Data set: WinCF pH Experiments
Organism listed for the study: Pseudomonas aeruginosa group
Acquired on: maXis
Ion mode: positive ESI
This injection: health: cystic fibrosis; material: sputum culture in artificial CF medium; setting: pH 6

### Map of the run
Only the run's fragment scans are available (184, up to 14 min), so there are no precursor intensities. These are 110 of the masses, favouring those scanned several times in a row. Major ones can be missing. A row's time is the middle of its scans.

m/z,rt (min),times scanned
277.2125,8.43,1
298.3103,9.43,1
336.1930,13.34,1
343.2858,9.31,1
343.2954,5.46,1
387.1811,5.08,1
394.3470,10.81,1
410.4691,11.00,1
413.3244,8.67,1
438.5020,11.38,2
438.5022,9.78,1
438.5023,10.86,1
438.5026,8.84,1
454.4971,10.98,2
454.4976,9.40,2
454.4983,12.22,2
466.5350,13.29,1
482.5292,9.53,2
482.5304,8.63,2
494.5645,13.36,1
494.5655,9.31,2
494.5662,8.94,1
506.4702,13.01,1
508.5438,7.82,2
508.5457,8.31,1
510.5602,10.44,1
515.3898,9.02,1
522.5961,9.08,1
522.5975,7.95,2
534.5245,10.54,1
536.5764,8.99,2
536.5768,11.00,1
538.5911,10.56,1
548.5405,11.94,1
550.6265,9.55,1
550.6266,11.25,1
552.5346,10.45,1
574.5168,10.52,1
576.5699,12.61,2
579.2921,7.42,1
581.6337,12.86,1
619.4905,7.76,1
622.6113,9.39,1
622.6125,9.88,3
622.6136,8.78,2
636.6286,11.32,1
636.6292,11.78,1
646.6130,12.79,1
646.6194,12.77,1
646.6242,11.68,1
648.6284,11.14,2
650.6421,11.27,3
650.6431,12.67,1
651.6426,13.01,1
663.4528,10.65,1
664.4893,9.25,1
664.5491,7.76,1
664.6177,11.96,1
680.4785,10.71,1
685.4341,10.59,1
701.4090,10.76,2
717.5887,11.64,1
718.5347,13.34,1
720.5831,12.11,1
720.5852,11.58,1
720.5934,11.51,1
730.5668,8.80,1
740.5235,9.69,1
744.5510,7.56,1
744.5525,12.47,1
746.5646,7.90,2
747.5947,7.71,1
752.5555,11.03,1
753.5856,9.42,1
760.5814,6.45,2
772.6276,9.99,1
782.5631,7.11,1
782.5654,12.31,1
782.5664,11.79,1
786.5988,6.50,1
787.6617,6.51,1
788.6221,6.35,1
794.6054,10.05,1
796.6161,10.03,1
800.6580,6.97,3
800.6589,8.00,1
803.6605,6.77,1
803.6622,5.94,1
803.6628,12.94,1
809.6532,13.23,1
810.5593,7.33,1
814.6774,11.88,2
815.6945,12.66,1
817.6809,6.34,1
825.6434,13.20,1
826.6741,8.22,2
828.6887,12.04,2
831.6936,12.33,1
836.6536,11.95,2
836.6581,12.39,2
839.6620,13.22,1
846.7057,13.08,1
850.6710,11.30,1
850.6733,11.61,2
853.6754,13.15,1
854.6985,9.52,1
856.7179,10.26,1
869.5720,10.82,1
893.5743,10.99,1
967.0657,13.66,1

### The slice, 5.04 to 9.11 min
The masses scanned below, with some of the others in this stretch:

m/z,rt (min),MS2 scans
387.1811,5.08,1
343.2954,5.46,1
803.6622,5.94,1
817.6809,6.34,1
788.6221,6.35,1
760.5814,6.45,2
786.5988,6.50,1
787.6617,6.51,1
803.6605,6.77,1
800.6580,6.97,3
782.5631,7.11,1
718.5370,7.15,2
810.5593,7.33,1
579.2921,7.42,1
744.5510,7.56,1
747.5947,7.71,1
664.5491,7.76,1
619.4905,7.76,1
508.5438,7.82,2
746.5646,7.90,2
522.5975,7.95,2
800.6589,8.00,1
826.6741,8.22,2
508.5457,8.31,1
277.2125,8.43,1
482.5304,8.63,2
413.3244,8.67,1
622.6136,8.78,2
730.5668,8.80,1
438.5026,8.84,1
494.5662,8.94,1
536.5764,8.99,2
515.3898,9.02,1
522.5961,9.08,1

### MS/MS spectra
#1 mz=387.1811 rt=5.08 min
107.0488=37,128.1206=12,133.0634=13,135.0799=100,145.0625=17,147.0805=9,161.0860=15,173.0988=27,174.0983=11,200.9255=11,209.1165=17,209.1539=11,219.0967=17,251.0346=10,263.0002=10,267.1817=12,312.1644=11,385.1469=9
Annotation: Ion C22H27O6+, likely [M+H]+ of C22H26O6; structure open. Class: Benzene and substituted derivatives.
Annotated peaks:
209.1539: C13H21O2+
209.1165: C12H17O3+
147.0805: C10H11O+
135.0799: C9H11O+
107.0488: C7H7O+
Possible structures for C22H26O6 [M+H]+ (probability):
0.45 CC(C)(c1ccc(OCC(O)COC=O)cc1)c1ccc(OCC2CO2)cc1
0.05 CCOc1ccc(Cc2ccc3c(c2)C2(OC3)OC(C)C(O)C(O)C2O)cc1
0.03 CC(=O)OCC(O)COc1ccc(C(C)(C)c2ccc(OC3CO3)cc2)cc1
0.47 other

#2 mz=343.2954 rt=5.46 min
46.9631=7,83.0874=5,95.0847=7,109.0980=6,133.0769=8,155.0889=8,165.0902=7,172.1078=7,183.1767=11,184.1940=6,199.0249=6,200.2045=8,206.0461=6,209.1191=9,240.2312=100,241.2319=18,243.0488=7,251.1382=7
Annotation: Ion formula C19H39N2O3+; adduct and structure open. Class: Carboxylic acids and derivatives.
Annotated peaks:
240.2312: C15H30NO+
165.0902: C10H13O2+
133.0769: C8H9N2+
95.0847: C7H11+

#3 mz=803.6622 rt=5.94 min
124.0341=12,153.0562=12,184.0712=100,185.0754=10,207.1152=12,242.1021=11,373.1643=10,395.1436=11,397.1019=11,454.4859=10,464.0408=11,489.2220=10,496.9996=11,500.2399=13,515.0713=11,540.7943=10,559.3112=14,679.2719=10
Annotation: Ion formula probably C45H92N2O7P+.

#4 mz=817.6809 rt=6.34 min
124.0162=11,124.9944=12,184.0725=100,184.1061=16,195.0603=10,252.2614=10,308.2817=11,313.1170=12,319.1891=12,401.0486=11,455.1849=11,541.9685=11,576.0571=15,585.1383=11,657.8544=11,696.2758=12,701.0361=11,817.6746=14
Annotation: Ion formula probably C46H94N2O7P+. This scan alone may not settle the call.

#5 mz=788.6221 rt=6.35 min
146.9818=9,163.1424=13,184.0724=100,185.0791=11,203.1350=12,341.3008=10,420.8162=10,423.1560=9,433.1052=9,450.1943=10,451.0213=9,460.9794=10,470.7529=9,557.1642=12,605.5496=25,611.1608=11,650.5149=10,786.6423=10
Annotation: Ion C44H87NO8P+, likely [M+H]+ of C44H86NO8P; structure open. This scan alone may not settle the call.
Annotated peaks:
650.5149: C35H73NO7P+
605.5496: C39H73O4+

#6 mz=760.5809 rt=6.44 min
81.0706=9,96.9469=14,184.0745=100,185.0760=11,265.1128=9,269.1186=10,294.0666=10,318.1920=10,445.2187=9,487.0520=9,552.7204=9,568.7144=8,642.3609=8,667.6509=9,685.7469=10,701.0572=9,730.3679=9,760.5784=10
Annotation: Lipid: PC 34:1 (C42H82NO8P, [M+H]+). Only the total of carbons and double bonds is known.
Annotated peaks:
760.5784: C42H83NO8P+ precursor
269.1186: C17H17O3+
81.0706: C6H9+

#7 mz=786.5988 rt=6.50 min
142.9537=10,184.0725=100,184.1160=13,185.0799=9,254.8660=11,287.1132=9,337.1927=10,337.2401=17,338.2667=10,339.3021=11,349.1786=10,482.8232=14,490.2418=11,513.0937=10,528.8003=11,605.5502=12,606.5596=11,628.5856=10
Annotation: Level 3: PC 36:2 | C44H84NO8P | [M+H]+.
Annotated peaks:
628.5856: C38H78NO5+
605.5502: C39H73O4+
339.3021: C25H39+
338.2667: C20H36NO3+
337.2401: C23H31NO+•
185.0799: C9H13O4+
142.9537: C4O4P+

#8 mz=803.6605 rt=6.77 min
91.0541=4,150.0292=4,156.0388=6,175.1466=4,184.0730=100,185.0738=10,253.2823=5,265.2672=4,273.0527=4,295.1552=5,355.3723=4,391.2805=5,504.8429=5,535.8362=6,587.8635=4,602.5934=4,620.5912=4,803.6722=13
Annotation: Tentatively the lipid SM 40:1;O3 (C45H91N2O7P, [M+H]+). This scan alone may not settle the call.
Annotated peaks:
803.6722: C45H92N2O7P+ precursor
91.0541: C7H7+

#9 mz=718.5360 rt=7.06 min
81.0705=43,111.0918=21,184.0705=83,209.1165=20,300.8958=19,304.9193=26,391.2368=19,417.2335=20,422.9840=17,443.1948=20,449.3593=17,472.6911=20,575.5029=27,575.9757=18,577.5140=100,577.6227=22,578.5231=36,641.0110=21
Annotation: Ion formula probably C39H77NO8P+.

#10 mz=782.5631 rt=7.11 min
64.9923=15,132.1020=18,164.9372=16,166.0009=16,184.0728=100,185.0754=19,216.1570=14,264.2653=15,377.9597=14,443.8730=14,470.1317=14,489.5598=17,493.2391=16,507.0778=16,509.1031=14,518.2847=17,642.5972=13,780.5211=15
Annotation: Ion formula probably C42H82NNaO8P+. This scan alone may not settle the call.
Annotated peaks:
642.5972: C39H81NO3P+
132.1020: C6H14NO2+

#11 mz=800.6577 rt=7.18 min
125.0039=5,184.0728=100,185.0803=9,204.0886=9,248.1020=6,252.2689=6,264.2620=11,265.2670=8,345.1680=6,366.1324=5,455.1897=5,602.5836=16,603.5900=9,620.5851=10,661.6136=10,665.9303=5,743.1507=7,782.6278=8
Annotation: Tentatively the lipid PC O-38:2 (C46H90NO7P, [M+H]+). This scan alone may not settle the call.
Annotated peaks:
661.6136: C43H81O4+
602.5836: C40H76NO2+
252.2689: C17H34N+
185.0803: C9H13O4+

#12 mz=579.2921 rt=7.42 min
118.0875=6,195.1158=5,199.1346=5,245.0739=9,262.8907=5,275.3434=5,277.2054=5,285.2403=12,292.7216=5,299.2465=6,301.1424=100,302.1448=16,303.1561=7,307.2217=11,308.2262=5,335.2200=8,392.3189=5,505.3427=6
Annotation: Ion formula probably C32H44NaO8+.
Annotated peaks:
303.1561: C16H24NaO4+
285.2403: C17H33O3+
195.1158: C15H15+

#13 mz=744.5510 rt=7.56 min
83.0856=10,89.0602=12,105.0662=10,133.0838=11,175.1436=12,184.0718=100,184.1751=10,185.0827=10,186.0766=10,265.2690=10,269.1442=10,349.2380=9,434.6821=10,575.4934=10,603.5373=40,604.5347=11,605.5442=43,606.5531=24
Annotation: Ion formula probably C41H79NO8P+. Class: Glycerophospholipids.
Annotated peaks:
603.5373: C39H71O4+
349.2380: C21H33O4+
83.0856: C6H11+

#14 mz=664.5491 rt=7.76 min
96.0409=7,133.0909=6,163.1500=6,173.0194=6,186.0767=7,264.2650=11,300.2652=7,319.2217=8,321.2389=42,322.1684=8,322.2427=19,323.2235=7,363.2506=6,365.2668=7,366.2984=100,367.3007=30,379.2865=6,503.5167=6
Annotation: Ion formula probably C40H74NO6+. This scan alone may not settle the call. Some main peaks are unassigned, so the spectrum may be mixed.

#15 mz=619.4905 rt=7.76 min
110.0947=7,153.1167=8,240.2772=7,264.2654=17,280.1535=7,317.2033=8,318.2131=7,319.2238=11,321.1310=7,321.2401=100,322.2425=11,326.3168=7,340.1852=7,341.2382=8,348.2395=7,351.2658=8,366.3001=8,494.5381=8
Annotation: Ion formula probably C38H67O6+. This scan alone may not settle the call.
Annotated peaks:
321.2401: C20H33O3+

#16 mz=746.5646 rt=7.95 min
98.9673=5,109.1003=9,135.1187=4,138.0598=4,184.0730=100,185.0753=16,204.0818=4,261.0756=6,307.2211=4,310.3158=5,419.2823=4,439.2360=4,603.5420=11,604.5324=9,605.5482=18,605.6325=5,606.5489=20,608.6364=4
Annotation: Ion formula probably C41H81NO8P+.
Annotated peaks:
605.5482: C39H73O4+
604.5324: C38H70NO4+
261.0756: C14H13O5+
204.0818: C15H10N+
109.1003: C8H13+

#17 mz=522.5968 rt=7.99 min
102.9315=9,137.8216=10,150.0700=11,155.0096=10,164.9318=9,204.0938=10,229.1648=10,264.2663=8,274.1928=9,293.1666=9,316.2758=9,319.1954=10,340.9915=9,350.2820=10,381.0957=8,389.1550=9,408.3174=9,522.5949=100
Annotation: Ion formula probably C36H76N+.

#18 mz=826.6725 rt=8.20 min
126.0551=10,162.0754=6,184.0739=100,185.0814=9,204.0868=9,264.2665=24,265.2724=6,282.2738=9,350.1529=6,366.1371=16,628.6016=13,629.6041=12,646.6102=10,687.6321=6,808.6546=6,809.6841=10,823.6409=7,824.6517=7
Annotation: Level 3: PC O-40:3 | C48H92NO7P | [M+H]+.
Annotated peaks:
808.6546: C48H91NO6P+
687.6321: C45H83O4+
646.6102: C42H80NO3+
628.6016: C42H78NO2+
185.0814: C9H13O4+
162.0754: C6H12NO4+
126.0551: C6H8NO2+

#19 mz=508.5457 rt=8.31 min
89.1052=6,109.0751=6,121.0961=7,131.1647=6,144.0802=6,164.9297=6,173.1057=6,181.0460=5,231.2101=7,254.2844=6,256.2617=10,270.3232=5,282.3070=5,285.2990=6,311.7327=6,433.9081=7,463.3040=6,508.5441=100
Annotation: Ion formula probably C34H70NO+.

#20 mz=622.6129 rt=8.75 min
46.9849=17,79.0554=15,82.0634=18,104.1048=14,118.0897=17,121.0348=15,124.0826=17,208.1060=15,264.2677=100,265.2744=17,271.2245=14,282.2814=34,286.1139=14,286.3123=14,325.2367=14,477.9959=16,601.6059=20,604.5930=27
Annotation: Fragments are those of a ceramide. Mass fits Cer 18:1;O2/22:0, C40H79NO3, as [M+H]+.

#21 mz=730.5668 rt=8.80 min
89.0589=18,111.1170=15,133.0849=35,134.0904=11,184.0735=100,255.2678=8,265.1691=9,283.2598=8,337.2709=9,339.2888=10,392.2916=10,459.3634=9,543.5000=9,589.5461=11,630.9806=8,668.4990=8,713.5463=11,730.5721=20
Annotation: Neutral losses: C2H8NO4P to 589.5461. Low-mass fragments fit 111.1170 C8H15+, 89.0589 C4H9O2+. Formula: undetermined. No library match.

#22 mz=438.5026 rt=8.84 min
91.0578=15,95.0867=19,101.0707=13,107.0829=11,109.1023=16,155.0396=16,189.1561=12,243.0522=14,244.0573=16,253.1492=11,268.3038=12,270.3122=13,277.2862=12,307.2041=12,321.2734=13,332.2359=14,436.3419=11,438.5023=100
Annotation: Ion formula probably C30H64N+. Some main peaks are unassigned, so the spectrum may be mixed.

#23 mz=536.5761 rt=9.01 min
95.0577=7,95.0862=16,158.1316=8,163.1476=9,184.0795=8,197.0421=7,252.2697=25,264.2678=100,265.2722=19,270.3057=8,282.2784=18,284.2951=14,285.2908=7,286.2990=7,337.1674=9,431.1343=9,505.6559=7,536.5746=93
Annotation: Ion formula probably C36H74NO+.
Annotated peaks:
536.5746: C36H74NO+ precursor
284.2951: C18H38NO+
282.2784: C18H36NO+
252.2697: C17H34N+
163.1476: C12H19+
95.0862: C7H11+

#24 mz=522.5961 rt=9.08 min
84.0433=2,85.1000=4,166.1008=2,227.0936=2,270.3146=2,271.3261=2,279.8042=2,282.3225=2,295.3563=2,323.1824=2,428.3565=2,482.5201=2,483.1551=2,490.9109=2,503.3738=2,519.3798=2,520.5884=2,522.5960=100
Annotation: Ion formula probably C36H76N+.

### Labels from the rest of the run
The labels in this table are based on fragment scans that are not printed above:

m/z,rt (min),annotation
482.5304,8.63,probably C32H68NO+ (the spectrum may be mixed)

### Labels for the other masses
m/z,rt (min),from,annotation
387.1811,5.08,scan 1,probably C22H26O6 [M+H]+
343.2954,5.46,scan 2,C19H39N2O3+
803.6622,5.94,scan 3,tentatively C45H92N2O7P+
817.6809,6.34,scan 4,tentatively C46H94N2O7P+
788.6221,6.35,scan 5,probably C44H86NO8P [M+H]+
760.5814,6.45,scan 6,"PC 34:1, C42H82NO8P [M+H]+"
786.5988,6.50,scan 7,"PC 36:2, C44H84NO8P [M+H]+"
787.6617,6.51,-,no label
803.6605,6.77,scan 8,"tentatively SM 40:1;O3, C45H91N2O7P [M+H]+"
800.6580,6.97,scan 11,"tentatively PC O-38:2, C46H90NO7P [M+H]+"
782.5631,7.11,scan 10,tentatively C42H82NNaO8P+
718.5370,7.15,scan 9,tentatively C39H77NO8P+
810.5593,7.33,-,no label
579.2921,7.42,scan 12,tentatively C32H44NaO8+
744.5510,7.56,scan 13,tentatively C41H79NO8P+
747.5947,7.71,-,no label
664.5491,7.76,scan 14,tentatively C40H74NO6+ (the spectrum may be mixed)
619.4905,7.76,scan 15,tentatively C38H67O6+
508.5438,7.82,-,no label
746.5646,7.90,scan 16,tentatively C41H81NO8P+
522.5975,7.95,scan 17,tentatively C36H76N+
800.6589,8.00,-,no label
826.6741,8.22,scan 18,"PC O-40:3, C48H92NO7P [M+H]+"
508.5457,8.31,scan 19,tentatively C34H70NO+
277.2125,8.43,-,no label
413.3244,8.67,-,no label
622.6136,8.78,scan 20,"Cer 18:1;O2/22:0, C40H79NO3 [M+H]+"
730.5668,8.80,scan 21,no label
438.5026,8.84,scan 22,tentatively C30H64N+ (the spectrum may be mixed)
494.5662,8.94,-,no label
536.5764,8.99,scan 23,tentatively C36H74NO+
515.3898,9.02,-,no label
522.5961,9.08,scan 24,tentatively C36H76N+